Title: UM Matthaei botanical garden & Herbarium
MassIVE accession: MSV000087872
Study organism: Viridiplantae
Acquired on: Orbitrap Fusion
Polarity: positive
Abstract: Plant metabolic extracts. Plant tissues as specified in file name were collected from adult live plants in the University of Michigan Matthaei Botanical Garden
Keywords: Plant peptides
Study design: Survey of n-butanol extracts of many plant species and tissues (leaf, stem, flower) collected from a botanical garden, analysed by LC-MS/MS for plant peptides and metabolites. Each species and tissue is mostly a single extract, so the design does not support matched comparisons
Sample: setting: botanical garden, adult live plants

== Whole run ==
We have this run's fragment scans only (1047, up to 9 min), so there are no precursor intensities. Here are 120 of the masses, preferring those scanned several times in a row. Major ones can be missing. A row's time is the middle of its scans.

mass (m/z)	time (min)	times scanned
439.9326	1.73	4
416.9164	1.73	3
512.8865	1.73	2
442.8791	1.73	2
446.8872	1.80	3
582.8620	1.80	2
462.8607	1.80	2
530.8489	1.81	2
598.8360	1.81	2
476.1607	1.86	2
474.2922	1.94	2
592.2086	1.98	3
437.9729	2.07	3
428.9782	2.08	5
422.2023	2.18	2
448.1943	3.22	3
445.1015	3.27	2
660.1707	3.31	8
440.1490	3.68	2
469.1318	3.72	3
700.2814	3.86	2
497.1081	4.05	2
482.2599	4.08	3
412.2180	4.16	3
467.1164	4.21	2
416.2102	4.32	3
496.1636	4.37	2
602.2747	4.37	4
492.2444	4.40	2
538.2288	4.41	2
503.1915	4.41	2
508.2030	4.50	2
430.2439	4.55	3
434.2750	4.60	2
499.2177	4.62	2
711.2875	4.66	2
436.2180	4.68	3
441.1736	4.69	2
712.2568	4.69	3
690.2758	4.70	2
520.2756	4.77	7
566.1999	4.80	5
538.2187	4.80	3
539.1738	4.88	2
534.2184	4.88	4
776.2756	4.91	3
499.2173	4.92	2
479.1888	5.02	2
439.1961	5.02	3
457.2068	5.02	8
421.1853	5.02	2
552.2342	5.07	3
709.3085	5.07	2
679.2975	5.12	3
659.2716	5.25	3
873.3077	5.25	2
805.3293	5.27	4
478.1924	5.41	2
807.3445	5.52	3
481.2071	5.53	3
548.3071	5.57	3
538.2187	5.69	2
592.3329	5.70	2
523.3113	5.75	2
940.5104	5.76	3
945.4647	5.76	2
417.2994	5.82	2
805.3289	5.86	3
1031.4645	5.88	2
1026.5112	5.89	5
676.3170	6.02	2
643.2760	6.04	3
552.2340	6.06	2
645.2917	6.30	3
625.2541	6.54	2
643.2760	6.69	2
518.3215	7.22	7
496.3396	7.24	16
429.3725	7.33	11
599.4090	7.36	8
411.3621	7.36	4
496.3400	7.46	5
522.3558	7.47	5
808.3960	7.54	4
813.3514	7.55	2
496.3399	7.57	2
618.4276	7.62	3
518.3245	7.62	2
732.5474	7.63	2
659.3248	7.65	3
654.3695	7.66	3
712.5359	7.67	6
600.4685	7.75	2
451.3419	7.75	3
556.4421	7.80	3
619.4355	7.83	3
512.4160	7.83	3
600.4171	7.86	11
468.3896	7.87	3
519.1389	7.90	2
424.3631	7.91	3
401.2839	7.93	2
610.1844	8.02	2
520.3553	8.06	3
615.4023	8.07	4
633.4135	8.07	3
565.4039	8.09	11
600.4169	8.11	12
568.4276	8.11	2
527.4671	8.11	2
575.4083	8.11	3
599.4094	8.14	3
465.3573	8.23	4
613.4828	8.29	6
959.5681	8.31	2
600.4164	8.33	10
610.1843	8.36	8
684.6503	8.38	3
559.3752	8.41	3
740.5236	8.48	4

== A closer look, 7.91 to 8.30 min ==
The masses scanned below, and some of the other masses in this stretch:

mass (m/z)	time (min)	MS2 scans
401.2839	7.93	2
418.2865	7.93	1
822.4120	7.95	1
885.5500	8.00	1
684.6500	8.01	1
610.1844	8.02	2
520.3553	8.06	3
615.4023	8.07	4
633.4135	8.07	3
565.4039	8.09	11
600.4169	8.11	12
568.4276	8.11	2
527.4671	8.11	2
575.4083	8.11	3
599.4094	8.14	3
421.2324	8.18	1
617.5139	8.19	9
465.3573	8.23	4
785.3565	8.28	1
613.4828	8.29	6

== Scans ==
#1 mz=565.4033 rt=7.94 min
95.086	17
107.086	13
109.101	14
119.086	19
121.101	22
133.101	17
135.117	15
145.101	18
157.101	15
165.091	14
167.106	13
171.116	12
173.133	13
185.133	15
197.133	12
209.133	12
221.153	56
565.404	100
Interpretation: Ion formula C40H53O2+; adduct and structure open. Likely class: Prenol lipids.
Annotated peaks: 95.086: C7H11+; 107.086: C8H11+; 109.101: C8H13+; 119.086: C9H11+; 121.101: C9H13+; 133.101: C10H13+; 135.117: C10H15+; 145.101: C11H13+; 157.101: C12H13+; 165.091: C10H13O2+; 167.106: C10H15O2+; 171.116: C13H15+; 173.133: C13H17+; 185.133: C14H17+; 197.133: C15H17+; 209.133: C16H17+; 221.153: C14H21O2+; 565.404: C40H53O2+ precursor

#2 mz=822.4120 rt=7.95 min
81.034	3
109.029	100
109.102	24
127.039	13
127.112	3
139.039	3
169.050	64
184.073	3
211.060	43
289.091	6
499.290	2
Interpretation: Likely formula C38H60O18 ([M+NH4]+, ion C38H64NO18+).
Annotated peaks: 109.029: C6H5O2+; 109.102: C8H13+; 127.039: C6H7O3+; 169.050: C8H9O4+; 211.060: C10H11O5+; 289.091: C12H17O8+

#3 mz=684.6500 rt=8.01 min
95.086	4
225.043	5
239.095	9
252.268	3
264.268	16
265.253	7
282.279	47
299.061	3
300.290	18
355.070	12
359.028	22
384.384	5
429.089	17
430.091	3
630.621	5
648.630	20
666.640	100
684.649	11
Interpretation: Likely formula C42H85NO5 ([M+H]+, ion C42H86NO5+).
Annotated peaks: 264.268: C18H34N+; 265.253: C18H33O+; 282.279: C18H36NO+; 300.290: C18H38NO2+; 384.384: C24H50NO2+; 630.621: C42H80NO2+; 648.630: C42H82NO3+; 666.640: C42H84NO4+; 684.649: C42H86NO5+ precursor

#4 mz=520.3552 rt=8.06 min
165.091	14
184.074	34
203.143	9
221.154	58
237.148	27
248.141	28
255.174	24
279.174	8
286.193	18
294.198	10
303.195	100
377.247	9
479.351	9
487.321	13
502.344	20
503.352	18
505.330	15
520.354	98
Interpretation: Candidate ion formulas, none certain: C30H51NO4P+, score 0.54. Assuming C30H51NO4P+: fragment formulas: 502.344 C30H49NO3P+, 279.174 C20H23O+, 255.174 C18H23O+, 248.141 C11H23NO3P+, 203.143 C14H19O+, 184.074 C5H15NO4P+. Neutral losses: H2O to 502.344.

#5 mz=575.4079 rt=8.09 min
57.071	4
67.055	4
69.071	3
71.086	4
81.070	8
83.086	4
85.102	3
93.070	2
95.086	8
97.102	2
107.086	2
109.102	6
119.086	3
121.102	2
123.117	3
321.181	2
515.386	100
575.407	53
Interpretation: Candidate ion formulas, none certain: C31H60O7P+, score 0.60. The first would be C31H59O7P as [M+H]+. Assuming C31H60O7P+: peaks explained: 515.386 C29H56O5P+, 109.102 C8H13+, 95.086 C7H11+, 83.086 C6H11+, 81.070 C6H9+. Neutral losses: C2H4O2 to 515.386.

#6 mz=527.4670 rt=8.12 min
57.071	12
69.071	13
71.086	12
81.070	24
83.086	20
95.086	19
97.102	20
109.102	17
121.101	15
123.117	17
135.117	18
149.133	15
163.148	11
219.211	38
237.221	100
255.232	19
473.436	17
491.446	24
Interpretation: Likely formula C32H62O5 ([M+H]+, ion C32H63O5+).
Annotated peaks: 57.071: C4H9+; 69.071: C5H9+; 71.086: C5H11+; 81.070: C6H9+; 83.086: C6H11+; 95.086: C7H11+; 97.102: C7H13+; 109.102: C8H13+; 121.101: C9H13+; 123.117: C9H15+; 135.117: C10H15+; 149.133: C11H17+; 163.148: C12H19+; 219.211: C16H27+; 237.221: C16H29O+; 255.232: C16H31O2+; 473.436: C32H57O2+; 491.446: C32H59O3+
Candidates for C32H62O5 [M+H]+, with the chance of each: 16-(16-hydroxyhexadecanoyloxy)hexadecanoic acid, O=C(O)CCCCCCCCCCCCCCCOC(=O)CCCCCCCCCCCCCCCO (31%); 16-hydroxyhexadecanoyl 16-hydroxyhexadecanoate, O=C(CCCCCCCCCCCCCCCO)OC(=O)CCCCCCCCCCCCCCCO (5%); not listed (64%)

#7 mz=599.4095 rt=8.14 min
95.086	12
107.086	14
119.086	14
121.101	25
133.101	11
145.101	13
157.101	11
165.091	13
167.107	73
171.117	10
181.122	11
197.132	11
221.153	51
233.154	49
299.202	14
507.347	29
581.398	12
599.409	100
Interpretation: Ion formula C40H55O4+; adduct and structure open. Likely class: Prenol lipids.
Annotated peaks: 95.086: C7H11+; 107.086: C8H11+; 119.086: C9H11+; 121.101: C9H13+; 133.101: C10H13+; 145.101: C11H13+; 157.101: C12H13+; 165.091: C10H13O2+; 167.107: C10H15O2+; 171.117: C13H15+; 181.122: C11H17O2+; 197.132: C15H17+; 221.153: C14H21O2+; 233.154: C15H21O2+; 299.202: C20H27O2+; 507.347: C33H47O4+; 581.398: C40H53O3+; 599.409: C40H55O4+ precursor

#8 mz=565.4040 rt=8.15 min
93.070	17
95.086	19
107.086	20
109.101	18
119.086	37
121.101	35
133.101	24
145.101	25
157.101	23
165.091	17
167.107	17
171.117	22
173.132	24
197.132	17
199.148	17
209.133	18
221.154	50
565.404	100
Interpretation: Ion formula C40H53O2+; adduct and structure open. Likely class: Prenol lipids.
Annotated peaks: 93.070: C7H9+; 95.086: C7H11+; 107.086: C8H11+; 109.101: C8H13+; 119.086: C9H11+; 121.101: C9H13+; 133.101: C10H13+; 145.101: C11H13+; 157.101: C12H13+; 165.091: C10H13O2+; 167.107: C10H15O2+; 171.117: C13H15+; 173.132: C13H17+; 197.132: C15H17+; 199.148: C15H19+; 209.133: C16H17+; 221.154: C14H21O2+; 565.404: C40H53O2+ precursor

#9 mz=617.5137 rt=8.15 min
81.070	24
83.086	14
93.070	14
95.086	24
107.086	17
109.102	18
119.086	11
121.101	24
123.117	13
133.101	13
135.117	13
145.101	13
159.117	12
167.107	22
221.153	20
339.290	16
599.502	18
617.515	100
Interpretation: Tentative composition C39H69O5+.
Annotated peaks: 81.070: C6H9+; 83.086: C6H11+; 93.070: C7H9+; 95.086: C7H11+; 107.086: C8H11+; 109.102: C8H13+; 119.086: C9H11+; 121.101: C9H13+; 123.117: C9H15+; 133.101: C10H13+; 135.117: C10H15+; 145.101: C11H13+; 159.117: C12H15+; 167.107: C10H15O2+; 221.153: C14H21O2+; 339.290: C21H39O3+; 599.502: C39H67O4+; 617.515: C39H69O5+ precursor

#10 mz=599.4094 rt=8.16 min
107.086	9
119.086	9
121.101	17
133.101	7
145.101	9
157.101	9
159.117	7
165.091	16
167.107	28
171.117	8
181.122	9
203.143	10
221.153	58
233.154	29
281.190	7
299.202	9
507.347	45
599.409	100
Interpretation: Ion formula C40H55O4+; adduct and structure open. Likely class: Prenol lipids.
Annotated peaks: 107.086: C8H11+; 119.086: C9H11+; 121.101: C9H13+; 133.101: C10H13+; 145.101: C11H13+; 157.101: C12H13+; 159.117: C12H15+; 165.091: C10H13O2+; 167.107: C10H15O2+; 171.117: C13H15+; 181.122: C11H17O2+; 203.143: C14H19O+; 221.153: C14H21O2+; 233.154: C15H21O2+; 281.190: C20H25O+; 299.202: C20H27O2+; 507.347: C33H47O4+; 599.409: C40H55O4+ precursor

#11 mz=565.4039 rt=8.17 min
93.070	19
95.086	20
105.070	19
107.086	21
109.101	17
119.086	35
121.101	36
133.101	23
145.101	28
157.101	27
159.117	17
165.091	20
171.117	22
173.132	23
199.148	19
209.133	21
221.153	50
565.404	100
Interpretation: Ion formula C40H53O2+; adduct and structure open. Likely class: Prenol lipids.
Annotated peaks: 93.070: C7H9+; 95.086: C7H11+; 105.070: C8H9+; 107.086: C8H11+; 109.101: C8H13+; 119.086: C9H11+; 121.101: C9H13+; 133.101: C10H13+; 145.101: C11H13+; 157.101: C12H13+; 159.117: C12H15+; 165.091: C10H13O2+; 171.117: C13H15+; 173.132: C13H17+; 199.148: C15H19+; 209.133: C16H17+; 221.153: C14H21O2+; 565.404: C40H53O2+ precursor

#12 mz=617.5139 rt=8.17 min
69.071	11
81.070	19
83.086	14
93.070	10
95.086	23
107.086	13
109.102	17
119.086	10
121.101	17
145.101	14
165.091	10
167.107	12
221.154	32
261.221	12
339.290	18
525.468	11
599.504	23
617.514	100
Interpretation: Tentative composition C39H69O5+.
Annotated peaks: 69.071: C5H9+; 81.070: C6H9+; 83.086: C6H11+; 93.070: C7H9+; 95.086: C7H11+; 107.086: C8H11+; 109.102: C8H13+; 119.086: C9H11+; 121.101: C9H13+; 145.101: C11H13+; 165.091: C10H13O2+; 167.107: C10H15O2+; 221.154: C14H21O2+; 261.221: C18H29O+; 339.290: C21H39O3+; 525.468: C36H61O2+; 599.504: C39H67O4+; 617.514: C39H69O5+ precursor

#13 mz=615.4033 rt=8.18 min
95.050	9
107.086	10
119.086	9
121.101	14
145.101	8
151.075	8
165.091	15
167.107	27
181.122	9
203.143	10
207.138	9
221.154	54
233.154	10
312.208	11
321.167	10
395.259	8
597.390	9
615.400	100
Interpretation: Candidate ion formulas, none certain: C40H55O5+, score 0.77; C32H59N2O7S+, score 0.12. The first would be C40H54O5 as [M+H]+. Assuming C40H55O5+: peaks explained: 395.259 C26H35O3+, 233.154 C15H21O2+, 221.154 C14H21O2+, 207.138 C13H19O2+, 203.143 C14H19O+, 181.122 C11H17O2+, 167.107 C10H15O2+, 165.091 C10H13O2+, 151.075 C9H11O2+, 145.101 C11H13+, 121.101 C9H13+, 119.086 C9H11+, 107.086 C8H11+, 95.050 C6H7O+.

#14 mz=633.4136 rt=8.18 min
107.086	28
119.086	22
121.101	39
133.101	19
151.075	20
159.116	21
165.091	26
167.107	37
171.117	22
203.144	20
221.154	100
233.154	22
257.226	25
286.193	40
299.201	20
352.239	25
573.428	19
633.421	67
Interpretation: Candidate ion formulas, none certain: C33H62O9P+, score 0.36; C40H57O6+, score 0.29. Small ions: 171.117 C13H15+, 159.116 C12H15+, 133.101 C10H13+, 121.101 C9H13+, 119.086 C9H11+, 107.086 C8H11+.

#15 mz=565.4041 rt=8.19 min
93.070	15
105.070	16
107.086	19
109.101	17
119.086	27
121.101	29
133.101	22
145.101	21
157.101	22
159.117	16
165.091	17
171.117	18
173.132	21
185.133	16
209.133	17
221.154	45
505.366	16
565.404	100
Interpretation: Ion formula C40H53O2+; adduct and structure open. Likely class: Prenol lipids.
Annotated peaks: 93.070: C7H9+; 105.070: C8H9+; 107.086: C8H11+; 109.101: C8H13+; 119.086: C9H11+; 121.101: C9H13+; 133.101: C10H13+; 145.101: C11H13+; 157.101: C12H13+; 159.117: C12H15+; 165.091: C10H13O2+; 171.117: C13H15+; 173.132: C13H17+; 185.133: C14H17+; 209.133: C16H17+; 221.154: C14H21O2+; 565.404: C40H53O2+ precursor

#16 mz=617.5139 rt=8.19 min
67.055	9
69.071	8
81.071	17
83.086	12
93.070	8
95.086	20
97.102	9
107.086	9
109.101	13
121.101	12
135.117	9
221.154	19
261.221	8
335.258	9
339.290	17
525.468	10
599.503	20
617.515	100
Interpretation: Tentative composition C39H69O5+.
Annotated peaks: 67.055: C5H7+; 69.071: C5H9+; 81.071: C6H9+; 83.086: C6H11+; 93.070: C7H9+; 95.086: C7H11+; 97.102: C7H13+; 107.086: C8H11+; 109.101: C8H13+; 121.101: C9H13+; 135.117: C10H15+; 221.154: C14H21O2+; 261.221: C18H29O+; 335.258: C21H35O3+; 339.290: C21H39O3+; 525.468: C36H61O2+; 599.503: C39H67O4+; 617.515: C39H69O5+ precursor

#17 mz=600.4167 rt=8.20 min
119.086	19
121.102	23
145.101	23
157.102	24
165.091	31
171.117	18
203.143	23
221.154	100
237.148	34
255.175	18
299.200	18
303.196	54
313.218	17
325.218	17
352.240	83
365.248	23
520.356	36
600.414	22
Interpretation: Small ions: 171.117 C13H15+, 157.102 C12H13+, 145.101 C11H13+, 121.102 C9H13+, 119.086 C9H11+.

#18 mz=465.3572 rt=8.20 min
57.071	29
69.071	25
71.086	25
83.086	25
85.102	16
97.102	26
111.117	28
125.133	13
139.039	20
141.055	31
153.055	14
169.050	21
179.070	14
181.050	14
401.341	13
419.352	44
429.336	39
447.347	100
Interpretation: Ion formula C28H49O5+; adduct and structure open.
Annotated peaks: 57.071: C4H9+; 69.071: C5H9+; 71.086: C5H11+; 83.086: C6H11+; 85.102: C6H13+; 97.102: C7H13+; 111.117: C8H15+; 125.133: C9H17+; 139.039: C7H7O3+; 141.055: C7H9O3+; 153.055: C8H9O3+; 169.050: C8H9O4+; 179.070: C10H11O3+; 181.050: C9H9O4+; 401.341: C27H45O2+; 419.352: C27H47O3+; 429.336: C28H45O3+; 447.347: C28H47O4+

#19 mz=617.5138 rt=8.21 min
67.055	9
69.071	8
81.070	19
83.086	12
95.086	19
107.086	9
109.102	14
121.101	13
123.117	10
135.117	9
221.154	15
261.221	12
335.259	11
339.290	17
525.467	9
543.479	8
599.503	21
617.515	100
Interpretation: Tentative composition C39H69O5+.
Annotated peaks: 67.055: C5H7+; 69.071: C5H9+; 81.070: C6H9+; 83.086: C6H11+; 95.086: C7H11+; 107.086: C8H11+; 109.102: C8H13+; 121.101: C9H13+; 123.117: C9H15+; 135.117: C10H15+; 221.154: C14H21O2+; 261.221: C18H29O+; 335.259: C21H35O3+; 339.290: C21H39O3+; 525.467: C36H61O2+; 543.479: C36H63O3+; 599.503: C39H67O4+; 617.515: C39H69O5+ precursor

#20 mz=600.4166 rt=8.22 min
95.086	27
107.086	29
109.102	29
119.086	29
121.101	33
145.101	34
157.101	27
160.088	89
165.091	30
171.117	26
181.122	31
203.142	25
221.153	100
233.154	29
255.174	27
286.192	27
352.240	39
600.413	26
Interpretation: Small ions: 171.117 C13H15+, 157.101 C12H13+, 145.101 C11H13+, 121.101 C9H13+, 119.086 C9H11+, 109.102 C8H13+, 107.086 C8H11+, 95.086 C7H11+.

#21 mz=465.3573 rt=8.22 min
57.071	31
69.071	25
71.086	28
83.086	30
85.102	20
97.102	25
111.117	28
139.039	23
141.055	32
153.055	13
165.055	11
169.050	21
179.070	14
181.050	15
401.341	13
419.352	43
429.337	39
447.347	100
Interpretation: Ion formula C28H49O5+; adduct and structure open.
Annotated peaks: 57.071: C4H9+; 69.071: C5H9+; 71.086: C5H11+; 83.086: C6H11+; 85.102: C6H13+; 97.102: C7H13+; 111.117: C8H15+; 139.039: C7H7O3+; 141.055: C7H9O3+; 153.055: C8H9O3+; 165.055: C9H9O3+; 169.050: C8H9O4+; 179.070: C10H11O3+; 181.050: C9H9O4+; 401.341: C27H45O2+; 419.352: C27H47O3+; 429.337: C28H45O3+; 447.347: C28H47O4+

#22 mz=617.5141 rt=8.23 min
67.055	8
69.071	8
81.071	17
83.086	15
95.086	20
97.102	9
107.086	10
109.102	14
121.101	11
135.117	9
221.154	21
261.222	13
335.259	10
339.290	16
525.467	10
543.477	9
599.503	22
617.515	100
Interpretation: Tentative composition C39H69O5+.
Annotated peaks: 67.055: C5H7+; 69.071: C5H9+; 81.071: C6H9+; 83.086: C6H11+; 95.086: C7H11+; 97.102: C7H13+; 107.086: C8H11+; 109.102: C8H13+; 121.101: C9H13+; 135.117: C10H15+; 221.154: C14H21O2+; 261.222: C18H29O+; 335.259: C21H35O3+; 339.290: C21H39O3+; 525.467: C36H61O2+; 543.477: C36H63O3+; 599.503: C39H67O4+; 617.515: C39H69O5+ precursor

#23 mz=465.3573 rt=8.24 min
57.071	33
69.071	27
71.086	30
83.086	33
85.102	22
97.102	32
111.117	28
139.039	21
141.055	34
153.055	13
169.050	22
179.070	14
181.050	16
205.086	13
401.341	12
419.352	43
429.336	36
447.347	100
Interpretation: Ion formula C28H49O5+; adduct and structure open.
Annotated peaks: 57.071: C4H9+; 69.071: C5H9+; 71.086: C5H11+; 83.086: C6H11+; 85.102: C6H13+; 97.102: C7H13+; 111.117: C8H15+; 139.039: C7H7O3+; 141.055: C7H9O3+; 153.055: C8H9O3+; 169.050: C8H9O4+; 179.070: C10H11O3+; 181.050: C9H9O4+; 205.086: C12H13O3+; 401.341: C27H45O2+; 419.352: C27H47O3+; 429.336: C28H45O3+; 447.347: C28H47O4+

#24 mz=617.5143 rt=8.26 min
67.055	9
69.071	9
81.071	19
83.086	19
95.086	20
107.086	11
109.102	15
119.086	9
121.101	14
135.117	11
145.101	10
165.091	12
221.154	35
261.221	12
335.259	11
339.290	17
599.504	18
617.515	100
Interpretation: Tentative composition C39H69O5+.
Annotated peaks: 67.055: C5H7+; 69.071: C5H9+; 81.071: C6H9+; 83.086: C6H11+; 95.086: C7H11+; 107.086: C8H11+; 109.102: C8H13+; 119.086: C9H11+; 121.101: C9H13+; 135.117: C10H15+; 145.101: C11H13+; 165.091: C10H13O2+; 221.154: C14H21O2+; 261.221: C18H29O+; 335.259: C21H35O3+; 339.290: C21H39O3+; 599.504: C39H67O4+; 617.515: C39H69O5+ precursor

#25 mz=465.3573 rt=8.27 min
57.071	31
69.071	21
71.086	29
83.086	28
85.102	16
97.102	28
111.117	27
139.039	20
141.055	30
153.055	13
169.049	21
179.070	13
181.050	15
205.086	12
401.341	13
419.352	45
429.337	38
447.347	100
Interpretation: Ion formula C28H49O5+; adduct and structure open.
Annotated peaks: 57.071: C4H9+; 69.071: C5H9+; 71.086: C5H11+; 83.086: C6H11+; 85.102: C6H13+; 97.102: C7H13+; 111.117: C8H15+; 139.039: C7H7O3+; 141.055: C7H9O3+; 153.055: C8H9O3+; 169.049: C8H9O4+; 179.070: C10H11O3+; 181.050: C9H9O4+; 205.086: C12H13O3+; 401.341: C27H45O2+; 419.352: C27H47O3+; 429.337: C28H45O3+; 447.347: C28H47O4+

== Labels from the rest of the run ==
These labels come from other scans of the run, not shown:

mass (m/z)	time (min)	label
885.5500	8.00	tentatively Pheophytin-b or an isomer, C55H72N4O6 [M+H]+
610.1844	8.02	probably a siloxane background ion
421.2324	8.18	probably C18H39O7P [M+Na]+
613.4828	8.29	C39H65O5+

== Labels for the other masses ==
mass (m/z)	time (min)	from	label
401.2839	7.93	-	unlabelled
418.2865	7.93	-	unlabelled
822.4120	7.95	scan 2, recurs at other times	probably C38H60O18 [M+NH4]+ (perhaps background, or a peak's tail)
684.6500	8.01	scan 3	probably C42H85NO5 [M+H]+
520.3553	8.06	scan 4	unlabelled
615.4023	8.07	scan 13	unlabelled
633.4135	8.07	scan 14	unlabelled
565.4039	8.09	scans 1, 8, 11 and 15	C40H53O2+
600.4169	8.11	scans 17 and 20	unlabelled
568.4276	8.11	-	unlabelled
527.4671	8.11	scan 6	probably C32H62O5 [M+H]+
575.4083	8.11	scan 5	unlabelled
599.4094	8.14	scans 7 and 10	C40H55O4+
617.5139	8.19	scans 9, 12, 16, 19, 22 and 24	tentatively C39H69O5+
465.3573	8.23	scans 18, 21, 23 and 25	C28H49O5+
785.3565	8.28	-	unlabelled